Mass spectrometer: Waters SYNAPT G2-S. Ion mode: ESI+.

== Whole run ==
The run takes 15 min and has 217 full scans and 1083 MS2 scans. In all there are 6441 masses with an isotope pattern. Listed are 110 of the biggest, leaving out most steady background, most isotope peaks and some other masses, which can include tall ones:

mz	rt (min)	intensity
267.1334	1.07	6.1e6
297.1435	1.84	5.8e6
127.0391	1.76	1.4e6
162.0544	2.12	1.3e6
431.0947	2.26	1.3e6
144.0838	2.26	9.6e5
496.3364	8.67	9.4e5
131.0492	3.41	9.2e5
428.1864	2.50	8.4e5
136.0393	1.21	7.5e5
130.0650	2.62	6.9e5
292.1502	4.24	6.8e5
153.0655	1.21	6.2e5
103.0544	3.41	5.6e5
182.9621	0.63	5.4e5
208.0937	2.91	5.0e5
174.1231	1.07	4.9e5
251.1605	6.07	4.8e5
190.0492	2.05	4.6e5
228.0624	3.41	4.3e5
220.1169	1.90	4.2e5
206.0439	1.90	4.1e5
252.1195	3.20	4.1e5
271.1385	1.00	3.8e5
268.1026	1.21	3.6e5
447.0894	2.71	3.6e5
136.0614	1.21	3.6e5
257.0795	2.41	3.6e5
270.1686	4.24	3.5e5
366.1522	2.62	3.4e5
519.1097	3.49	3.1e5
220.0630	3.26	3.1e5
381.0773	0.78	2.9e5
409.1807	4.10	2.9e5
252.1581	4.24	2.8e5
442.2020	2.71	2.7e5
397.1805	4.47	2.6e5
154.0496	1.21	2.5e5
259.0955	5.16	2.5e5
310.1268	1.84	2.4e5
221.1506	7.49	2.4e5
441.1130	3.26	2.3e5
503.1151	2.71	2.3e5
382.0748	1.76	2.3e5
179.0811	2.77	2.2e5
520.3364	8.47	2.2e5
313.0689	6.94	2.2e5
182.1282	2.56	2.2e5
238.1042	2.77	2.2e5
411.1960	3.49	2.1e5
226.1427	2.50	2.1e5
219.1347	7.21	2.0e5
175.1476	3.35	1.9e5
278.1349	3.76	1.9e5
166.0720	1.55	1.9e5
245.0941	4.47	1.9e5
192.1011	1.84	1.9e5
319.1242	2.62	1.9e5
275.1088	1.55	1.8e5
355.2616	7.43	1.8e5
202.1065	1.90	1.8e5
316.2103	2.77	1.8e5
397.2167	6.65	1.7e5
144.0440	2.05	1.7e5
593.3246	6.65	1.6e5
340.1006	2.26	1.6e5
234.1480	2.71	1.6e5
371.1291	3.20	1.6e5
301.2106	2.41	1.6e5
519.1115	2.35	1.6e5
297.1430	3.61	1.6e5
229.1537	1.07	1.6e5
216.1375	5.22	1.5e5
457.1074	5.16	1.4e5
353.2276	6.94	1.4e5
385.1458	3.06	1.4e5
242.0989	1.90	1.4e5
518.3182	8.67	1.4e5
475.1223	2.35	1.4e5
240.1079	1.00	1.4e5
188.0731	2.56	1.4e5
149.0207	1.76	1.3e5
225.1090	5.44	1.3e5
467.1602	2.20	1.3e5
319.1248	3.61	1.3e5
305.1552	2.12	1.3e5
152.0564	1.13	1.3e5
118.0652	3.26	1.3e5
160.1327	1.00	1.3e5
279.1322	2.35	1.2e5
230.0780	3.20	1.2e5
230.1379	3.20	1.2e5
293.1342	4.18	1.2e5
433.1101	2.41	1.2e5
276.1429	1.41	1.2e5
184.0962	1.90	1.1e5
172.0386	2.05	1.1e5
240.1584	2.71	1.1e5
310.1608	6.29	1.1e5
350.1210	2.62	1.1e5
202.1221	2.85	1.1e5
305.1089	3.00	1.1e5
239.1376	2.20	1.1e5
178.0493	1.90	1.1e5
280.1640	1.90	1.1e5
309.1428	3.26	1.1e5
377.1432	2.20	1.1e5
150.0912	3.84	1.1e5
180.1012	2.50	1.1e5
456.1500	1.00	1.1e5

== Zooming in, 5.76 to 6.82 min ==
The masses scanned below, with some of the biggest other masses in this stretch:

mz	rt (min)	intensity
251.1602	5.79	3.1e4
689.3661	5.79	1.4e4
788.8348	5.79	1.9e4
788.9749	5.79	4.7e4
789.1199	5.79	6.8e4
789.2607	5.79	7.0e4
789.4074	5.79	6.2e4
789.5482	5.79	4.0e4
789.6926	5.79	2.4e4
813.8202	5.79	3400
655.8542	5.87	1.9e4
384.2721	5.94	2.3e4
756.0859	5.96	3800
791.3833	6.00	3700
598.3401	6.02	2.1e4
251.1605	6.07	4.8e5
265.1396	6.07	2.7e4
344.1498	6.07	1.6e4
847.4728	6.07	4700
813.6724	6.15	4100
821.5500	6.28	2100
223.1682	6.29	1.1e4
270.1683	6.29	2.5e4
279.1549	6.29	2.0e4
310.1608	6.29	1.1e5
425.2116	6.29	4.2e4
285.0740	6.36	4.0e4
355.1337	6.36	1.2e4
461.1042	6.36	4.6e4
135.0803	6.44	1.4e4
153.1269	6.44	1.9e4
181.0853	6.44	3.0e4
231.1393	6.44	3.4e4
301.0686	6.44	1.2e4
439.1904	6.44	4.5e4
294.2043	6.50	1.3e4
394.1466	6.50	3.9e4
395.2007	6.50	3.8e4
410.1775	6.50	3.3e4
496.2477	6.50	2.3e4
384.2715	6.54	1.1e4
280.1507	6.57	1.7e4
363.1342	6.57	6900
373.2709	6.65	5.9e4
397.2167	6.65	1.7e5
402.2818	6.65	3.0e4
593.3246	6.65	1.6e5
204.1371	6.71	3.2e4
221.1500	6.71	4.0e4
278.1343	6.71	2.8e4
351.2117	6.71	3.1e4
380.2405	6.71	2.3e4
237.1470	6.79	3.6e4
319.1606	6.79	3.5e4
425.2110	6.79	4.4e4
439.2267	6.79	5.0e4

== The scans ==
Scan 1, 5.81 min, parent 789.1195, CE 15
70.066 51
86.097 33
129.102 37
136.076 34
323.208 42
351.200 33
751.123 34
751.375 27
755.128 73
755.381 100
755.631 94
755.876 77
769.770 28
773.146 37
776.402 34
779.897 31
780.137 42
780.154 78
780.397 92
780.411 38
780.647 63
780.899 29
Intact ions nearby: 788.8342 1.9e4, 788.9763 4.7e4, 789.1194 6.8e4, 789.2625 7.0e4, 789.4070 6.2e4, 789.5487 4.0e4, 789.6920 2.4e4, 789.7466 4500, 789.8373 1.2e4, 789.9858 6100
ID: By mass alone: 136.076 C8H10NO+, 86.097 C5H12N+, 70.066 C4H8N+. The spectrum may be mixed.

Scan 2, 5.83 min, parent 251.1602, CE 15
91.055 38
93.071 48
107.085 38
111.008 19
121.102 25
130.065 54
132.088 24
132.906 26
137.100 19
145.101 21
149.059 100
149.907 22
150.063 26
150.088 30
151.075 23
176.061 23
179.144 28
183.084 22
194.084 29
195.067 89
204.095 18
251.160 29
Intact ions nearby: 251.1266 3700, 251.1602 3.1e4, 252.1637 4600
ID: By mass alone: 93.071 C7H9+, 91.055 C7H7+.

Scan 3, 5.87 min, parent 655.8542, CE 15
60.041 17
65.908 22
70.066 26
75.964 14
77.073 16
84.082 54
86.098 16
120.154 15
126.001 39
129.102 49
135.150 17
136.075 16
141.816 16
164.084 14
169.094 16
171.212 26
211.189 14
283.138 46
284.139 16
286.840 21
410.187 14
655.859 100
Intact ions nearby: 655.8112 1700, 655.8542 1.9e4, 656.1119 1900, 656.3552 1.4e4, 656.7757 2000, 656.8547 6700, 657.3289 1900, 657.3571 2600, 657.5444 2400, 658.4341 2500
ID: By mass alone: 84.082 C5H10N+, 70.066 C4H8N+. The spectrum may be mixed.

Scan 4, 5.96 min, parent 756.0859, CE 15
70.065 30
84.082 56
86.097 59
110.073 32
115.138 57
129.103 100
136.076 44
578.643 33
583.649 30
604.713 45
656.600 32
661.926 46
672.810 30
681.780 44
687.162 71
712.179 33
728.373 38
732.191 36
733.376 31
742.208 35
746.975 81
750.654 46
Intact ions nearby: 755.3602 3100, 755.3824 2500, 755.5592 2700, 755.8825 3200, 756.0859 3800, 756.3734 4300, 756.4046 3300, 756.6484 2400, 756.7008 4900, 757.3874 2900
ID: By mass alone: 129.103 C6H13N2O+, 86.097 C5H12N+, 84.082 C5H10N+, 70.065 C4H8N+. The spectrum may be mixed.

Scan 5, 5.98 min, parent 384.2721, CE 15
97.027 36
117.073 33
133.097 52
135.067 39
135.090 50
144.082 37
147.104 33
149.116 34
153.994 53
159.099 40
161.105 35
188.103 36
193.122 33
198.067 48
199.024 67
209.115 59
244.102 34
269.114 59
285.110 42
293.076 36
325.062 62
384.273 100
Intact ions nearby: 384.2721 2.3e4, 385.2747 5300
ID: Tentative composition C21H38NO5+.

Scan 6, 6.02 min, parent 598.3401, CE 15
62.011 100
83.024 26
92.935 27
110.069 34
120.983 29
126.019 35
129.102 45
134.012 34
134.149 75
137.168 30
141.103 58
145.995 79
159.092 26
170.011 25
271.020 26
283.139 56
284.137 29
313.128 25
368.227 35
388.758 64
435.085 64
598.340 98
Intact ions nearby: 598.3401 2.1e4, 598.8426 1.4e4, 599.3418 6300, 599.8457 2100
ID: By mass alone: 126.019 C5H4NO3+, 83.024 C3H3N2O+. The spectrum may be mixed.

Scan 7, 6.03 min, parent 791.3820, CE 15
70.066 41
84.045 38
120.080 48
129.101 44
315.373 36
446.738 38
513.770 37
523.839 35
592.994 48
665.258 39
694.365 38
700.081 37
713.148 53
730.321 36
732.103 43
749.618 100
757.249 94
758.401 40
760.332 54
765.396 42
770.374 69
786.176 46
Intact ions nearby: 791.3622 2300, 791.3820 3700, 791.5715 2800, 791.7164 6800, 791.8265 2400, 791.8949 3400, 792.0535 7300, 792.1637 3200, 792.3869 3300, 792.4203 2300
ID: By mass alone: 84.045 C4H6NO+, 70.066 C4H8N+. The spectrum may be mixed.

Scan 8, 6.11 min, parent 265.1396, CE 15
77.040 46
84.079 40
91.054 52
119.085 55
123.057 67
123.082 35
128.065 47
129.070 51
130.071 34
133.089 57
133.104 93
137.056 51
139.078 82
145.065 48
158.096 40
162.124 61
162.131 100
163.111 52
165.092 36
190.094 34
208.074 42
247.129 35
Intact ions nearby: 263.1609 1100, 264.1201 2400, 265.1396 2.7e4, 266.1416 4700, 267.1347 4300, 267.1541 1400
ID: Mass differences fit H2O to 247.129.

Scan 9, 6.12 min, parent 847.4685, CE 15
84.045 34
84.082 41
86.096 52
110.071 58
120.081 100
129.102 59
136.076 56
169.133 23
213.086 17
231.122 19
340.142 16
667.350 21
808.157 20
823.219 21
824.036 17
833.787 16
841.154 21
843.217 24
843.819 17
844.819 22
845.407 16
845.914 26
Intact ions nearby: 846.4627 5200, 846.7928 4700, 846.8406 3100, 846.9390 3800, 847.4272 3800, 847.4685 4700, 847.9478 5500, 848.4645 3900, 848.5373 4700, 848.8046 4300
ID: By mass alone: 136.076 C8H10NO+, 120.081 C8H10N+, 86.096 C5H12N+, 84.082 C5H10N+, 84.045 C4H6NO+. The spectrum may be mixed.

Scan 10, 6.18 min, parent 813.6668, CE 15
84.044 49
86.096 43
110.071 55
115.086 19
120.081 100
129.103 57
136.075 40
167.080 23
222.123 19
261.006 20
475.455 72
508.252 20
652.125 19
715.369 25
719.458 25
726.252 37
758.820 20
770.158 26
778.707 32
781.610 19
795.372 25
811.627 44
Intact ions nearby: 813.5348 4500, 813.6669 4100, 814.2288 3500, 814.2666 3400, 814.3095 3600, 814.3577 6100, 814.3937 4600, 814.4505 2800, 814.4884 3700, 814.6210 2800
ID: By mass alone: 129.103 C6H13N2O+, 120.081 C8H10N+, 115.086 C5H11N2O+, 86.096 C5H12N+, 84.044 C4H6NO+. The spectrum may be mixed.

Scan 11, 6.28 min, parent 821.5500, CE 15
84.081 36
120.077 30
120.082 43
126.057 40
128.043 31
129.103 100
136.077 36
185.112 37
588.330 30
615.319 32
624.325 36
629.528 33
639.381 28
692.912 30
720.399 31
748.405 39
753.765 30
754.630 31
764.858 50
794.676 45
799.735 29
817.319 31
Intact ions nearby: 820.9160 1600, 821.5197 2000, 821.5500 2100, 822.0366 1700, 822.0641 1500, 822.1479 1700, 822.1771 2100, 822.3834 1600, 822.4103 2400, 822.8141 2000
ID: By mass alone: 129.103 C6H13N2O+, 84.081 C5H10N+. The spectrum may be mixed.

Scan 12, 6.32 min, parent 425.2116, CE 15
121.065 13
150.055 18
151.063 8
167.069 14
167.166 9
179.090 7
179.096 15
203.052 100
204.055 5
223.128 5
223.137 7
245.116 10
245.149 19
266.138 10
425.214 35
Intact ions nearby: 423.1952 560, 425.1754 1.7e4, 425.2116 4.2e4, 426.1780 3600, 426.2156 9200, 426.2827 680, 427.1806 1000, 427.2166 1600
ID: Mass differences fit C6H12O6 to 245.149. By mass alone: 121.065 C8H9O+.

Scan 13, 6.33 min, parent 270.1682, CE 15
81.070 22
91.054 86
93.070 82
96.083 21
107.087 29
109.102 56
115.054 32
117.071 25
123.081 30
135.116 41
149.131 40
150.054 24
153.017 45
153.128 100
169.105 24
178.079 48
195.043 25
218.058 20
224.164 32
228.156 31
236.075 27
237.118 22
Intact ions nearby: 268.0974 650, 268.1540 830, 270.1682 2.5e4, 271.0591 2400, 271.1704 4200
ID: Tentative composition C14H24NO4+. Much of the strong signal is not assigned to this ion.

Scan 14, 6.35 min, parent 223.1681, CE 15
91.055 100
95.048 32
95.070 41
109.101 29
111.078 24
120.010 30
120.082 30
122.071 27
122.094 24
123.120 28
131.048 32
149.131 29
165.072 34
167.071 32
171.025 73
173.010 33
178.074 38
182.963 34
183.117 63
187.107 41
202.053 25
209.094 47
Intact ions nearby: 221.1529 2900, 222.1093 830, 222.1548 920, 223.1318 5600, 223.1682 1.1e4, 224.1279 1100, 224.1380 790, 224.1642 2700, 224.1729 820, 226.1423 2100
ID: By mass alone: 109.101 C8H13+, 91.055 C7H7+. The spectrum may be mixed.

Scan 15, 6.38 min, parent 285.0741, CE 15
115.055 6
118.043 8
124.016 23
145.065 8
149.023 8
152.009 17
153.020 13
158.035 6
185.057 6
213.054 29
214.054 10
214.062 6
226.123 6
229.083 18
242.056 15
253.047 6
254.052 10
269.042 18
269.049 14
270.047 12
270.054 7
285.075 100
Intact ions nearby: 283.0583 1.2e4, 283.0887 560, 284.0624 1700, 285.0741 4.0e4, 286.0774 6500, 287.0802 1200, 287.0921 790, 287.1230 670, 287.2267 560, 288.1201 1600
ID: [M+H]+ of C16H12O5; probably biochanin A, COc1ccc(-c2coc3cc(O)cc(O)c3c2=O)cc1 or a near isomer.

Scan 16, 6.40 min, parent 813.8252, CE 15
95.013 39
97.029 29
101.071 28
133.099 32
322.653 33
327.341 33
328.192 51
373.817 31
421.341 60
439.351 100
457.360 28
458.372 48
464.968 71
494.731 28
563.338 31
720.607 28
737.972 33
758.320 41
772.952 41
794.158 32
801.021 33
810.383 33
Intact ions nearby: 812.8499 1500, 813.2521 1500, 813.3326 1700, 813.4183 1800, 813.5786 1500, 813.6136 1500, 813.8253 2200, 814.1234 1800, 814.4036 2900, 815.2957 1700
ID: By mass alone: 101.071 C4H9N2O+, 97.029 C5H5O2+, 95.013 C5H3O2+. The spectrum may be mixed.

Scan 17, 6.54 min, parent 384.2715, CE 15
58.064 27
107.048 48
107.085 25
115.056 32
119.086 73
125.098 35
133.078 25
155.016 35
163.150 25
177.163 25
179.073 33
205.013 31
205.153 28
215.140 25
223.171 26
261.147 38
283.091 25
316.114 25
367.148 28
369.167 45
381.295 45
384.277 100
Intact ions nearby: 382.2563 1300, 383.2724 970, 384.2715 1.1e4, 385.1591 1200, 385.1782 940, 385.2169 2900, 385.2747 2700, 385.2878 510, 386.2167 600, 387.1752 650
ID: Tentative composition C21H38NO5+. Much of the strong signal is not assigned to this ion.

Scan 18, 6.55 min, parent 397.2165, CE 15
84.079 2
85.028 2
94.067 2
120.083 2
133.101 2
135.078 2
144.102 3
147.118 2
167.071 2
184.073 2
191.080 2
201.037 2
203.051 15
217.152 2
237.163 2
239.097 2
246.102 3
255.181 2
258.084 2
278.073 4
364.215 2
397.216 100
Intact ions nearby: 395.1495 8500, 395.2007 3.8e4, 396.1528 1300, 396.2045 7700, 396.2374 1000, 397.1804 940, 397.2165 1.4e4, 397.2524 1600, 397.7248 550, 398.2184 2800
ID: By mass alone: 144.102 C7H14NO2+, 133.101 C10H13+, 85.028 C4H5O2+.

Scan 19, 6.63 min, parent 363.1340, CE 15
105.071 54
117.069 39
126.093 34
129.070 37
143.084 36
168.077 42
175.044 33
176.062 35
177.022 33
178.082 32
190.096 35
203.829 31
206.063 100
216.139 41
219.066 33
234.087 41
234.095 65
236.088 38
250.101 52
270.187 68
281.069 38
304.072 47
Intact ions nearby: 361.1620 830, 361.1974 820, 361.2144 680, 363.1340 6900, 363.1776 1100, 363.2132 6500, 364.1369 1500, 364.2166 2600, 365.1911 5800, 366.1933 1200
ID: Mass differences fit C5H7NO3 to 234.095. By mass alone: 129.070 C10H9+, 105.071 C8H9+. The spectrum may be mixed.

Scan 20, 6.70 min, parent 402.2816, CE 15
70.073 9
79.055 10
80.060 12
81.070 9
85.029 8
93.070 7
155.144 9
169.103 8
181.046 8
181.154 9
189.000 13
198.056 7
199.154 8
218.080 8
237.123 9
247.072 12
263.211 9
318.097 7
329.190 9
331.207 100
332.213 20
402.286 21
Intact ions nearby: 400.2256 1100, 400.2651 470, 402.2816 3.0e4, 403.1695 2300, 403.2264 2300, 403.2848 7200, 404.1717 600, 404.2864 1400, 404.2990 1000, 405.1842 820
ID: By mass alone: 93.070 C7H9+, 85.029 C4H5O2+, 81.070 C6H9+, 79.055 C6H7+.

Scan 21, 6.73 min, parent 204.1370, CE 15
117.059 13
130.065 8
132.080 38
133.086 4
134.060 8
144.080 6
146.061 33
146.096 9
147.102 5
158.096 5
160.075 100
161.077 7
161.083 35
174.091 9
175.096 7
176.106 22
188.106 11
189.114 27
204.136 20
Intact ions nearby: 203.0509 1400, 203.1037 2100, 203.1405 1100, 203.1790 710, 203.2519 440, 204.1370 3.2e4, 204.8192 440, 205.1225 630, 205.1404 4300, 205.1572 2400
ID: Ion C13H18NO+, likely [M+H]+ of C13H17NO; structure open.
Ranked candidates for C13H17NO [M+H]+:
  5-ethoxy-2,3,3-trimethylindole, CCOc1ccc2c(c1)C(C)(C)C(C)=N2, p=0.21
  something else, p=0.79
Annotated peaks:
  130.065 C9H8N+ loss of C4H10O
  132.080 C9H10N+ loss of C4H8O
  134.060 C8H8NO+ loss of C5H10
  144.080 C10H10N+ loss of C3H8O
  146.061 C9H8NO+ loss of C4H10
  146.096 C10H12N+ loss of C3H6O
  158.096 C11H12N+ loss of C2H6O
  160.075 C10H10NO+ loss of C3H8
  161.083 C10H11NO+•
  174.091 C11H12NO+ loss of C2H6
  176.106 C11H14NO+ loss of C2H4
  188.106 C12H14NO+ loss of CH4
  189.114 C12H15NO+•
  204.136 C13H18NO+ precursor

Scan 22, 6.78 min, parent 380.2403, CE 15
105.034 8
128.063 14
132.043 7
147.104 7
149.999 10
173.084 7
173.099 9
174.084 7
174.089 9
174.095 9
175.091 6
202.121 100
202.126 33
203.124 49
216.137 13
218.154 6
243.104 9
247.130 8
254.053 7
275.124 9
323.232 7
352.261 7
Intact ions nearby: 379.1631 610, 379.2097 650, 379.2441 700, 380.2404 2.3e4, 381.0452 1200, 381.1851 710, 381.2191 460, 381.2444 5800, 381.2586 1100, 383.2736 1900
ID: Tentative composition C21H34NO5+.
Annotated peaks:
  105.034 C7H5O+
  128.063 C10H8+•
  132.043 C8H6NO+
  216.137 C14H18NO+
  218.154 C14H20NO+

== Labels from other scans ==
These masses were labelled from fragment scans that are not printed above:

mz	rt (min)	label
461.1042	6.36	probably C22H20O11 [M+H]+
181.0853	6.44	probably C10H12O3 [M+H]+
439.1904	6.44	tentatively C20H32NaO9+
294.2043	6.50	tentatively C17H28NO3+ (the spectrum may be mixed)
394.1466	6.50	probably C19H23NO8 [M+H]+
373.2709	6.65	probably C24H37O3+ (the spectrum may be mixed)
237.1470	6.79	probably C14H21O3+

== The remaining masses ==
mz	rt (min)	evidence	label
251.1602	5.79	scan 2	unlabelled
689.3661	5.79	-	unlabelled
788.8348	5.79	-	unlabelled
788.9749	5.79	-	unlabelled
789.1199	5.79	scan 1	unlabelled
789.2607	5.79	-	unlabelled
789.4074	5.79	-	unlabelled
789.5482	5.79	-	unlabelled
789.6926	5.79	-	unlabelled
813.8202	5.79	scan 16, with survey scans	probably an isotope peak of 813.4813
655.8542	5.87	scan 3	unlabelled
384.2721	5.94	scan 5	tentatively C21H38NO5+
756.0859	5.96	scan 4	unlabelled
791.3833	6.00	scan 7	unlabelled
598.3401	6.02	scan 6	unlabelled
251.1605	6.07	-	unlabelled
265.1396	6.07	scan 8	unlabelled
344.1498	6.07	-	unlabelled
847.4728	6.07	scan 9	unlabelled
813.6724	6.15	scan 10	unlabelled
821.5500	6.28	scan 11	unlabelled
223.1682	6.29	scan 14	unlabelled
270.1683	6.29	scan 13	tentatively C14H24NO4+ (the spectrum may be mixed)
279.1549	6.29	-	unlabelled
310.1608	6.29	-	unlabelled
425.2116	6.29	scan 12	unlabelled
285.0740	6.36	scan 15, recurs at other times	likely biochanin A or an isomer, C16H12O5 [M+H]+ (perhaps background, or a peak's tail)
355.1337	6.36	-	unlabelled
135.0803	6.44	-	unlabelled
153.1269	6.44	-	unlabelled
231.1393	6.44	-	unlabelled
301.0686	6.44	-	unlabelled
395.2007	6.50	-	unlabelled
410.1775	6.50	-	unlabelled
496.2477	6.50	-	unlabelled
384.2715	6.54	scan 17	tentatively C21H38NO5+ (the spectrum may be mixed)
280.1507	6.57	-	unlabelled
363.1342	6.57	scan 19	unlabelled
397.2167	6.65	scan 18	unlabelled
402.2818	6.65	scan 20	unlabelled
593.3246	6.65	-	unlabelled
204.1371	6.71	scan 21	probably C13H17NO [M+H]+
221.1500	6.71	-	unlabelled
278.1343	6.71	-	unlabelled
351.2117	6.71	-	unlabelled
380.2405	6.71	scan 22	tentatively C21H34NO5+
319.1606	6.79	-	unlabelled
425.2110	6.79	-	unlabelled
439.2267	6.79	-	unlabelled